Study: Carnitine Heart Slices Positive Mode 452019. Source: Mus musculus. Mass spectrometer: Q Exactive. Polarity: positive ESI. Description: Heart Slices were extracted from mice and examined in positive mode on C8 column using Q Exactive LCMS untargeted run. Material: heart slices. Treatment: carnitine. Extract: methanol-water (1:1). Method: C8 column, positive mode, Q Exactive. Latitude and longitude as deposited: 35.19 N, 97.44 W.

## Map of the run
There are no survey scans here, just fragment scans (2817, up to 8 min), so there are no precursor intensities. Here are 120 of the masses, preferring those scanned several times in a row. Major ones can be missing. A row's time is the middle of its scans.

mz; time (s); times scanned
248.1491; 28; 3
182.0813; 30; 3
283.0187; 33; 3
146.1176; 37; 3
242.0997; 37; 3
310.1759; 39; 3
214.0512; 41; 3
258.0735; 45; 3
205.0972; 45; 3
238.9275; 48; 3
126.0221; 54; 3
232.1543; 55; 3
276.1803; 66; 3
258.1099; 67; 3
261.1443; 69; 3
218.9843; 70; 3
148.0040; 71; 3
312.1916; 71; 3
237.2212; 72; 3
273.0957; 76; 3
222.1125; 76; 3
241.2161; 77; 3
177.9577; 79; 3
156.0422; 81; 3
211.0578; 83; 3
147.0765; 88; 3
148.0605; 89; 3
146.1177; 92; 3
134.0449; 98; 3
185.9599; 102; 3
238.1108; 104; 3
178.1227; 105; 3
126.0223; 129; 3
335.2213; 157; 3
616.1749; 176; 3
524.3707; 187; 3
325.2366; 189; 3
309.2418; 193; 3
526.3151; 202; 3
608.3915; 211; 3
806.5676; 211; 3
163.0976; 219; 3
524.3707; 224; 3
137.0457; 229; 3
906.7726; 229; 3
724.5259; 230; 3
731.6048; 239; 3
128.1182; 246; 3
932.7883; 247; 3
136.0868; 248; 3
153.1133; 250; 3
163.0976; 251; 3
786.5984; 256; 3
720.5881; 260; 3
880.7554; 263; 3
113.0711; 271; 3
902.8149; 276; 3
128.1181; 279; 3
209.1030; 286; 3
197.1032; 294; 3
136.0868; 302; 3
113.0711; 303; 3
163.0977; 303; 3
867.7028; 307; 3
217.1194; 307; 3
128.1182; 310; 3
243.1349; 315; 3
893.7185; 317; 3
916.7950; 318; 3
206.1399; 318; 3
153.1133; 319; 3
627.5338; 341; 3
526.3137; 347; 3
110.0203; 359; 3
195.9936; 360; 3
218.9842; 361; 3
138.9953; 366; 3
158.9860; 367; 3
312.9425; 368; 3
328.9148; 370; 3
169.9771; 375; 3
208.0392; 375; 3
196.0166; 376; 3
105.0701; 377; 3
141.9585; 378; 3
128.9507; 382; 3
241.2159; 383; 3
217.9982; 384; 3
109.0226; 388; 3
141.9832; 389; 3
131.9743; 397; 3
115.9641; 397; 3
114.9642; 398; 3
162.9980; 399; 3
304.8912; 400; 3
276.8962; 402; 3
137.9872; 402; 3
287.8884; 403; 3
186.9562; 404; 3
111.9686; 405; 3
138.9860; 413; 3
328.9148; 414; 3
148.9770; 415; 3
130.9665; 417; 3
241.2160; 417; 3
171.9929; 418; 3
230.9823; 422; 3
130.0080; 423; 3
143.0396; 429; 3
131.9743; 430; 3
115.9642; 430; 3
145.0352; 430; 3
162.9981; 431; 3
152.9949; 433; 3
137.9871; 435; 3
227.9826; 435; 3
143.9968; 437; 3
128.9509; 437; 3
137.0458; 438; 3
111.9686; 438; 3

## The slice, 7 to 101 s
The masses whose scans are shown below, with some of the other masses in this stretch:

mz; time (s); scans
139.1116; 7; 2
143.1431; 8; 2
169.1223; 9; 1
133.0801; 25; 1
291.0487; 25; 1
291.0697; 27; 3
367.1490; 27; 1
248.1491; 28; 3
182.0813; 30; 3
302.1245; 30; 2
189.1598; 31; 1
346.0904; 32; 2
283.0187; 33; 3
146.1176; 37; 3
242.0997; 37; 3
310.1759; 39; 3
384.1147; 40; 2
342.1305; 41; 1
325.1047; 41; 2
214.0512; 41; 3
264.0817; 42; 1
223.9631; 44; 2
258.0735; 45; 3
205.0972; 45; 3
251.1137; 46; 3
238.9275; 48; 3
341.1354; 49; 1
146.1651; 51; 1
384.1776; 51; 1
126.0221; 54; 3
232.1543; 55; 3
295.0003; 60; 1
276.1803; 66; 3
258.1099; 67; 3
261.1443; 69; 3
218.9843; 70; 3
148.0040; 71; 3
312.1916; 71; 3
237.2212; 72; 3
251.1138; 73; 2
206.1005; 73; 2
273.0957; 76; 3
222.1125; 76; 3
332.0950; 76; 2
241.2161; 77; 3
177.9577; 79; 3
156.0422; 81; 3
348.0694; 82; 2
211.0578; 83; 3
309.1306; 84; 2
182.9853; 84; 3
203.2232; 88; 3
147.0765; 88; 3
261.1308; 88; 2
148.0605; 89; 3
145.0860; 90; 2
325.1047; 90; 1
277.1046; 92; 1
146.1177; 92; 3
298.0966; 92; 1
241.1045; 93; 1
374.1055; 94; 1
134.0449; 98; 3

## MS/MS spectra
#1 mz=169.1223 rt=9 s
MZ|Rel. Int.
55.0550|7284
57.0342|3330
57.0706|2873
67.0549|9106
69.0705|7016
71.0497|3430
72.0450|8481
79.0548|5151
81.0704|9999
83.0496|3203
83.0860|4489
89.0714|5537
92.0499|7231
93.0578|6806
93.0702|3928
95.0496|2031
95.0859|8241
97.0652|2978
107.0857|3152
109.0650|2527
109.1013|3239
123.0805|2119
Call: Precursor loses C2H6O to 123.0805, C2H4O2 to 109.1013. Low-mass fragments fit 109.1013 C8H13+, 109.0650 C7H9O+, 107.0857 C8H11+, 97.0652 C6H9O+, 95.0859 C7H11+, 95.0496 C6H7O+, 93.0702 C7H9+, 83.0860 C6H11+, 83.0496 C5H7O+, 81.0704 C6H9+, 79.0548 C6H7+, 71.0497 C4H7O+, 69.0705 C5H9+, 67.0549 C5H7+, 57.0706 C4H9+, 57.0342 C3H5O+, 55.0550 C4H7+.

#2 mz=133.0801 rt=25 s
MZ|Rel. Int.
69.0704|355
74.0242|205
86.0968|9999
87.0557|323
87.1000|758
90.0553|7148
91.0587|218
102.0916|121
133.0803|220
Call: The ion is C4H10N3O2+. What was isolated is the M+1 isotope of that ion.

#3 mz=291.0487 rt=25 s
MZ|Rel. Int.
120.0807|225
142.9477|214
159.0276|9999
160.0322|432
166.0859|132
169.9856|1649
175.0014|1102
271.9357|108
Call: Ranked ion formulas (unconfirmed): C8H12N4O6P+, score 0.23.

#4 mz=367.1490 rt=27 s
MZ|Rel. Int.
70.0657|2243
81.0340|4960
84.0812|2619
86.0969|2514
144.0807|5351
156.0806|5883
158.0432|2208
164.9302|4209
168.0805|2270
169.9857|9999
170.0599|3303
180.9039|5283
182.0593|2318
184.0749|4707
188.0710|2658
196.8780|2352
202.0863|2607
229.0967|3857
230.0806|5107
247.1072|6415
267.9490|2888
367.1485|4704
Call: Low-mass fragments fit 156.0806 C11H10N+, 144.0807 C10H10N+, 86.0969 C5H12N+, 84.0812 C5H10N+, 81.0340 C5H5O+, 70.0657 C4H8N+.

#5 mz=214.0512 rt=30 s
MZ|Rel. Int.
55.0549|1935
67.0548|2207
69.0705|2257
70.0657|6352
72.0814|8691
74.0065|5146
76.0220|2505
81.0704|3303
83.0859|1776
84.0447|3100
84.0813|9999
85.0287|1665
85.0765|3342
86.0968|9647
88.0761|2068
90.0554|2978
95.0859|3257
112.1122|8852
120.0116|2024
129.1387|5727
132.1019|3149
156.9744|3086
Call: Low-mass fragments fit 90.0554 C3H8NO2+, 85.0765 C4H9N2+.

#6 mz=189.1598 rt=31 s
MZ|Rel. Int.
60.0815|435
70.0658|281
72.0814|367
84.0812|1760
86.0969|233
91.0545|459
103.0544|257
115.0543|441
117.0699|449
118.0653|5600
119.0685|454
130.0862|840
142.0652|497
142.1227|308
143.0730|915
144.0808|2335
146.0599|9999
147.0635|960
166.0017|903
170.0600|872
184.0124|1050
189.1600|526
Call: Best ion formula, uncertain: C9H21N2O2+. This scan alone may not settle the call. Some main peaks are unassigned, so the spectrum may be mixed.

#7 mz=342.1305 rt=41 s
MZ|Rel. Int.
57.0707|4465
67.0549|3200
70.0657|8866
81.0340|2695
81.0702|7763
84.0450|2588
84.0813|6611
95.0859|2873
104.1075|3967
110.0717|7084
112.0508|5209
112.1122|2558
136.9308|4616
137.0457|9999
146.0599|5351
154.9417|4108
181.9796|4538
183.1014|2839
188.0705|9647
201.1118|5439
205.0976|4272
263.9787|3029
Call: Precursor loses C2H8NO4P to 201.1118. Low-mass fragments fit 112.1122 C7H14N+, 112.0508 C4H6N3O+, 110.0717 C5H8N3+, 104.1075 C5H14NO+, 95.0859 C7H11+, 84.0813 C5H10N+, 84.0450 C4H6NO+, 81.0702 C6H9+, 81.0340 C5H5O+, 70.0657 C4H8N+, 67.0549 C5H7+, 57.0707 C4H9+.

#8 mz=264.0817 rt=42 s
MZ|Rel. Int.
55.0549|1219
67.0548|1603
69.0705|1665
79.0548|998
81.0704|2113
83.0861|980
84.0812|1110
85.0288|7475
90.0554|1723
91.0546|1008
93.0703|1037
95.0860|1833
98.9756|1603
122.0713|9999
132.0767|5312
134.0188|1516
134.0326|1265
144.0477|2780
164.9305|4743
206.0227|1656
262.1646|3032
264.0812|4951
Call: Ranked ion formulas (unconfirmed): C8H14N3O7+, score 0.57. Top candidate: [M+H]+ of C8H13N3O7. Under C8H14N3O7+: assigned product ions: 132.0767 C4H10N3O2+, 122.0713 C6H8N3+, 95.0860 C7H11+, 93.0703 C7H9+, 91.0546 C7H7+, 90.0554 C3H8NO2+, 85.0288 C4H5O2+, 84.0812 C5H10N+, 83.0861 C6H11+, 81.0704 C6H9+, 79.0548 C6H7+, 69.0705 C5H9+, 67.0548 C5H7+, 55.0549 C4H7+.

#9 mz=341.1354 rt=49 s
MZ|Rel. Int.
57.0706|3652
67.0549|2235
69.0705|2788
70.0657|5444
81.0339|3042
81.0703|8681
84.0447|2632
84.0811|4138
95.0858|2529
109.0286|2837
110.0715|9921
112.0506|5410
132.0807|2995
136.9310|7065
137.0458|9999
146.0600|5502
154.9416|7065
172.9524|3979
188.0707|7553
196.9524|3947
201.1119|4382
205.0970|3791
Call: Ranked ion formulas (unconfirmed): C16H17N6O3+, score 0.20. Low-mass fragments fit 132.0807 C9H10N+, 112.0506 C4H6N3O+, 110.0715 C5H8N3+, 109.0286 C6H5O2+, 95.0858 C7H11+, 84.0811 C5H10N+, 84.0447 C4H6NO+, 81.0703 C6H9+, 81.0339 C5H5O+, 70.0657 C4H8N+, 69.0705 C5H9+, 67.0549 C5H7+, 57.0706 C4H9+.

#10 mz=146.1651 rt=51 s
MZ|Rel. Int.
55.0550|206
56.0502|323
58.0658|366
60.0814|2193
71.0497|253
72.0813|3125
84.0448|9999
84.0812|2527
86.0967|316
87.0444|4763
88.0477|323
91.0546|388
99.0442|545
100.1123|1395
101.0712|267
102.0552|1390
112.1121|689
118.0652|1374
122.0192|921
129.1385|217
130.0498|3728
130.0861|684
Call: The ion is C7H20N3+. Some main peaks are unassigned, so the spectrum may be mixed.

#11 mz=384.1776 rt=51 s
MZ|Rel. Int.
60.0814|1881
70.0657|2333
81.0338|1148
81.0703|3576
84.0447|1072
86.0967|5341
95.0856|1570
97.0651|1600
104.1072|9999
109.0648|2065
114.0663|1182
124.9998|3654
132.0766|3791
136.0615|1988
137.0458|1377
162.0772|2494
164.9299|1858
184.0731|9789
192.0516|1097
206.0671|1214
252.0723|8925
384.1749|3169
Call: A weak lead: LPC 7:1;O, C15H30NO8P, [M+H]+. Estimated probability 0.62.
Assigned peaks:
- 60.0814 C3H10N+
- 70.0657 C4H8N+
- 81.0338 C5H5O+
- 81.0703 C6H9+
- 84.0447 C4H6NO+
- 86.0967 C5H12N+
- 95.0856 C7H11+
- 97.0651 C6H9O+
- 104.1072 C5H14NO+
- 109.0648 C7H9O+
- 124.9998 C2H6O4P+
- 136.0615 C4H10NO4+
- 137.0458 C4H9O5+
- 162.0772 C6H12NO4+
- 184.0731 C5H15NO4P+
- 384.1749 C15H31NO8P+ precursor

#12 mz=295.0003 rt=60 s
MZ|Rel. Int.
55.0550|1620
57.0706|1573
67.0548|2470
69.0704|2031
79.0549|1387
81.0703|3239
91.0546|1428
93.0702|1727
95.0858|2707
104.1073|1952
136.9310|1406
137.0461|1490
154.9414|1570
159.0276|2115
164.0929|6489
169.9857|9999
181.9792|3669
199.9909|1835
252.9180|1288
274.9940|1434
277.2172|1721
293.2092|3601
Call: Low-mass fragments fit 93.0702 C7H9+, 91.0546 C7H7+, 81.0703 C6H9+, 79.0549 C6H7+, 69.0704 C5H9+, 67.0548 C5H7+, 57.0706 C4H9+, 55.0550 C4H7+.

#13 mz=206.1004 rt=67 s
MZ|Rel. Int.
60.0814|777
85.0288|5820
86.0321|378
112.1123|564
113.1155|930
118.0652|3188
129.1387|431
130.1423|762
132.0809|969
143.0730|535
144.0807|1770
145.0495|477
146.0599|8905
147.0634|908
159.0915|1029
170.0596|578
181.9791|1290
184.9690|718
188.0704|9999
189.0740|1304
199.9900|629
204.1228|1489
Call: [M+H]+ of C11H12N2O2, probably Tryptophan, NC(Cc1c[nH]c2ccccc12)C(=O)O. What was isolated is the M+1 isotope of that ion. Estimated probability 0.77.

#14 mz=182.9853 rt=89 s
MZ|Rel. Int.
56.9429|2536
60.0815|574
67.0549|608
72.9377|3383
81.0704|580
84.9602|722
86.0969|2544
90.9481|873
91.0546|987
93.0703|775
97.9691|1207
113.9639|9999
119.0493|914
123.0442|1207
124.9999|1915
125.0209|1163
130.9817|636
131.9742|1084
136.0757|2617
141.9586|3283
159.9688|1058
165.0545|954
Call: Reads as inorganic or metal-containing ion. Estimated probability 0.80.

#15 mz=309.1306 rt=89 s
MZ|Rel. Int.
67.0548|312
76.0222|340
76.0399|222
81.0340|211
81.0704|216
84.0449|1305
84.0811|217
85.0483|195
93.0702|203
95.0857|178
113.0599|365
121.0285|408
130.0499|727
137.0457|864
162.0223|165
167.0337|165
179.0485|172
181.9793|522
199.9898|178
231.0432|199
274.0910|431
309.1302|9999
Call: Ranked ion formulas (unconfirmed): C12H25N2O3S2+, score 0.34. Low-mass fragments fit 130.0499 C5H8NO3+, 113.0599 C6H9O2+, 95.0857 C7H11+, 93.0702 C7H9+, 84.0811 C5H10N+, 84.0449 C4H6NO+, 81.0704 C6H9+, 81.0340 C5H5O+, 76.0399 C2H6NO2+, 67.0548 C5H7+.

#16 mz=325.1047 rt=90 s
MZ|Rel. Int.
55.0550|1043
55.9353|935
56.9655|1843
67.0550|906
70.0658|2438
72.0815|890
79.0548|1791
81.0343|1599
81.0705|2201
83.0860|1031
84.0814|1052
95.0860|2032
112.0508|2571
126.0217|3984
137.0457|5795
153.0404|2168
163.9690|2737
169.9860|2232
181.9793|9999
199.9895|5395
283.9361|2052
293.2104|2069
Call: Low-mass fragments fit 112.0508 C4H6N3O+, 95.0860 C7H11+, 84.0814 C5H10N+, 83.0860 C6H11+, 81.0705 C6H9+, 81.0343 C5H5O+, 79.0548 C6H7+, 72.0815 C4H10N+, 70.0658 C4H8N+, 67.0550 C5H7+, 55.0550 C4H7+.

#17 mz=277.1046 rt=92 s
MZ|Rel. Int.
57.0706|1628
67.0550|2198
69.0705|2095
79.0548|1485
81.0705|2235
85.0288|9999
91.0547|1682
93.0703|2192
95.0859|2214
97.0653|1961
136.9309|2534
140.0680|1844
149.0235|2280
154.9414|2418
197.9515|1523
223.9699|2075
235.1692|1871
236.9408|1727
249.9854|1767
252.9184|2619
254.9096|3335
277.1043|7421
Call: Low-mass fragments fit 97.0653 C6H9O+, 95.0859 C7H11+, 93.0703 C7H9+, 91.0547 C7H7+, 85.0288 C4H5O2+, 81.0705 C6H9+, 79.0548 C6H7+, 69.0705 C5H9+, 67.0550 C5H7+, 57.0706 C4H9+.

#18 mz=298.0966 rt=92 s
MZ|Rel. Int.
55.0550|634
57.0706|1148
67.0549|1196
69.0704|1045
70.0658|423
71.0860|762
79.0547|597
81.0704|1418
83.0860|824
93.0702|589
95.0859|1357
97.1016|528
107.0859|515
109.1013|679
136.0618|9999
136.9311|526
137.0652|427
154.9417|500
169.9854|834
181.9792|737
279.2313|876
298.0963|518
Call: [M+H]+ of C11H15N5O3S, probably 5'-methylthioadenosine, CSCC1OC(n2cnc3c(N)ncnc32)C(O)C1O. Estimated probability 0.79.
Assigned peaks:
- 55.0550 C4H7+
- 57.0706 C4H9+
- 67.0549 C5H7+
- 69.0704 C5H9+
- 70.0658 C4H8N+
- 71.0860 C5H11+
- 79.0547 C6H7+
- 81.0704 C6H9+
- 83.0860 C6H11+
- 93.0702 C7H9+
- 95.0859 C7H11+
- 97.1016 C7H13+
- 107.0859 C8H11+ loss of C3H5N5O3S
- 109.1013 C8H13+ loss of C3H3N5O3S
- 136.0618 C5H6N5+ protonated adenine
- 298.0963 C11H16N5O3S+ precursor
Chance of each structure for C11H15N5O3S [M+H]+:
- 5'-methylthioadenosine, CSCC1OC(n2cnc3c(N)ncnc32)C(O)C1O 79%
- something else 21%

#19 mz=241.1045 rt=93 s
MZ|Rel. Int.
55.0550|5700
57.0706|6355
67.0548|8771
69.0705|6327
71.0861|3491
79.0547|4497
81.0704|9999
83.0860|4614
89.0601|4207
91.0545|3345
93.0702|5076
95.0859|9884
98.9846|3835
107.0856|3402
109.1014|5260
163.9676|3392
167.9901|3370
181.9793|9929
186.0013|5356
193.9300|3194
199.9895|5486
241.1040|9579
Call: Low-mass fragments fit 109.1014 C8H13+, 95.0859 C7H11+, 91.0545 C7H7+, 89.0601 C4H9O2+, 83.0860 C6H11+, 81.0704 C6H9+, 79.0547 C6H7+, 71.0861 C5H11+, 69.0705 C5H9+, 67.0548 C5H7+, 57.0706 C4H9+, 55.0550 C4H7+.

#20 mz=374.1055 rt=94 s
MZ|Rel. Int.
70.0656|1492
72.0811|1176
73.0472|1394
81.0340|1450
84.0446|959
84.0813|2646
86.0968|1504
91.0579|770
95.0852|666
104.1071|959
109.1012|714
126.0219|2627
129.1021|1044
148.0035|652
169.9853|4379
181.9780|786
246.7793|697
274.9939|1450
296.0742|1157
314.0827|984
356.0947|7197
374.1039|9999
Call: Low-mass fragments fit 109.1012 C8H13+, 104.1071 C5H14NO+, 95.0852 C7H11+, 86.0968 C5H12N+, 84.0813 C5H10N+, 84.0446 C4H6NO+, 81.0340 C5H5O+, 72.0811 C4H10N+, 70.0656 C4H8N+.

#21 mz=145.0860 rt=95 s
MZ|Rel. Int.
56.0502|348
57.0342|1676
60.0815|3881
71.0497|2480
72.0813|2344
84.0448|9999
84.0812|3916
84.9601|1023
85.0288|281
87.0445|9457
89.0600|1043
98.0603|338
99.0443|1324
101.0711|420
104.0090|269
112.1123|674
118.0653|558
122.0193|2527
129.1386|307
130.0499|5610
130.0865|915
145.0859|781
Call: Precursor loses C2H6O to 99.0443. Low-mass fragments fit 99.0443 C5H7O2+, 89.0600 C4H9O2+, 87.0445 C4H7O2+, 84.0812 C5H10N+, 84.0448 C4H6NO+, 72.0813 C4H10N+, 71.0497 C4H7O+, 57.0342 C3H5O+.

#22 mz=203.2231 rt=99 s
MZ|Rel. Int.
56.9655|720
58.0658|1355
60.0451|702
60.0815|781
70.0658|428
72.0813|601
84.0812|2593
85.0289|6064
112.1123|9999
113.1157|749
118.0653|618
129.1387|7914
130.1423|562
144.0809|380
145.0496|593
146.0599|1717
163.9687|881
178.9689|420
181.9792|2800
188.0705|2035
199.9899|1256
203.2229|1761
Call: The ion is C10H27N4+. Some main peaks are unassigned, so the spectrum may be mixed.

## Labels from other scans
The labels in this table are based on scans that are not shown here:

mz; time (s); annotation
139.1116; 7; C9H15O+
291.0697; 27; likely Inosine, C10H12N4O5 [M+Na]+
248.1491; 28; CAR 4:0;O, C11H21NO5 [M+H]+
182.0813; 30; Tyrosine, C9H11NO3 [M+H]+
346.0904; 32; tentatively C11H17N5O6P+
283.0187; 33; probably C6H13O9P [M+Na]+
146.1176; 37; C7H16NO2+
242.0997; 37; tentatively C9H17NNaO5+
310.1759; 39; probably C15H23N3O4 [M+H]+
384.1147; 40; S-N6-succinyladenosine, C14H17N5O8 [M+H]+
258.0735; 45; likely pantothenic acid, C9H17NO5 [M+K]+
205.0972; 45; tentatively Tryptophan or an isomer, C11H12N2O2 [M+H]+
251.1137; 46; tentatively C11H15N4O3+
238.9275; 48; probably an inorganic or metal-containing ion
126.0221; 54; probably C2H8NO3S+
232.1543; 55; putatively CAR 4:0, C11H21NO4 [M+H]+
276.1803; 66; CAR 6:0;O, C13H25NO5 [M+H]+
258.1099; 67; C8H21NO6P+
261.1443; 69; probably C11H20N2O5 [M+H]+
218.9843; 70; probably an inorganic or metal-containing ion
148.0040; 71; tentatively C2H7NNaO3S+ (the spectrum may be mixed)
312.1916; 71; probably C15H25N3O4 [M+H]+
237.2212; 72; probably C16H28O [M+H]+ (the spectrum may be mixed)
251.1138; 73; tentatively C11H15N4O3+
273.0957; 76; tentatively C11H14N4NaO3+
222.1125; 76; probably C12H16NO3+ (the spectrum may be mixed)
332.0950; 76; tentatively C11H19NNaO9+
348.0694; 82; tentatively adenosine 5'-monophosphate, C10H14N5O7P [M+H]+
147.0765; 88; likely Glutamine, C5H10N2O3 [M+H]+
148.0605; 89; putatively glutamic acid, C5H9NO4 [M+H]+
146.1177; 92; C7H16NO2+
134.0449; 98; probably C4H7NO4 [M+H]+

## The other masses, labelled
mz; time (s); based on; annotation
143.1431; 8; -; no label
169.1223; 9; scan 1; no label
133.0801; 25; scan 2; perhaps an isotope peak of C4H10N3O2+
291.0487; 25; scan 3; no label
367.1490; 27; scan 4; no label
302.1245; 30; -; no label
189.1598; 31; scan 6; tentatively C9H21N2O2+ (the spectrum may be mixed)
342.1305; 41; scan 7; no label
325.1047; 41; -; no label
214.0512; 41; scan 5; no label
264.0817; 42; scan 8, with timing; probably [M+2Na-H]+ of the molecule that gives 258.0735 (likely pantothenic acid)
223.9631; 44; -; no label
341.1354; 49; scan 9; no label
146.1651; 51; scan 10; probably C7H20N3+ (the spectrum may be mixed)
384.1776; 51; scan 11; tentatively LPC 7:1;O, C15H30NO8P [M+H]+
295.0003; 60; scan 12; no label
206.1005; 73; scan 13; perhaps an isotope peak of C11H13N2O2+
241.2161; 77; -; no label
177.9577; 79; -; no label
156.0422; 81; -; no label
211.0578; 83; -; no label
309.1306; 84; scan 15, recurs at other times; no label (perhaps background, or a peak's tail)
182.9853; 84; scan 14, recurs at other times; probably an inorganic or metal-containing ion (perhaps background, or a peak's tail)
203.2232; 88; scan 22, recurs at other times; probably C10H27N4+ (the spectrum may be mixed) (perhaps background, or a peak's tail)
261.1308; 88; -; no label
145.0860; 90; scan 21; no label
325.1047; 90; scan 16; no label
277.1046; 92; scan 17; no label
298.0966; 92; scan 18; likely 5'-methylthioadenosine, C11H15N5O3S [M+H]+
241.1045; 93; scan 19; no label
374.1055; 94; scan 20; no label

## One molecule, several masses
- At 45 s, 2 masses probably come from one molecule, likely pantothenic acid (C9H17NO5): 258.0735 [M+K]+ and 264.0817 [M+2Na-H]+.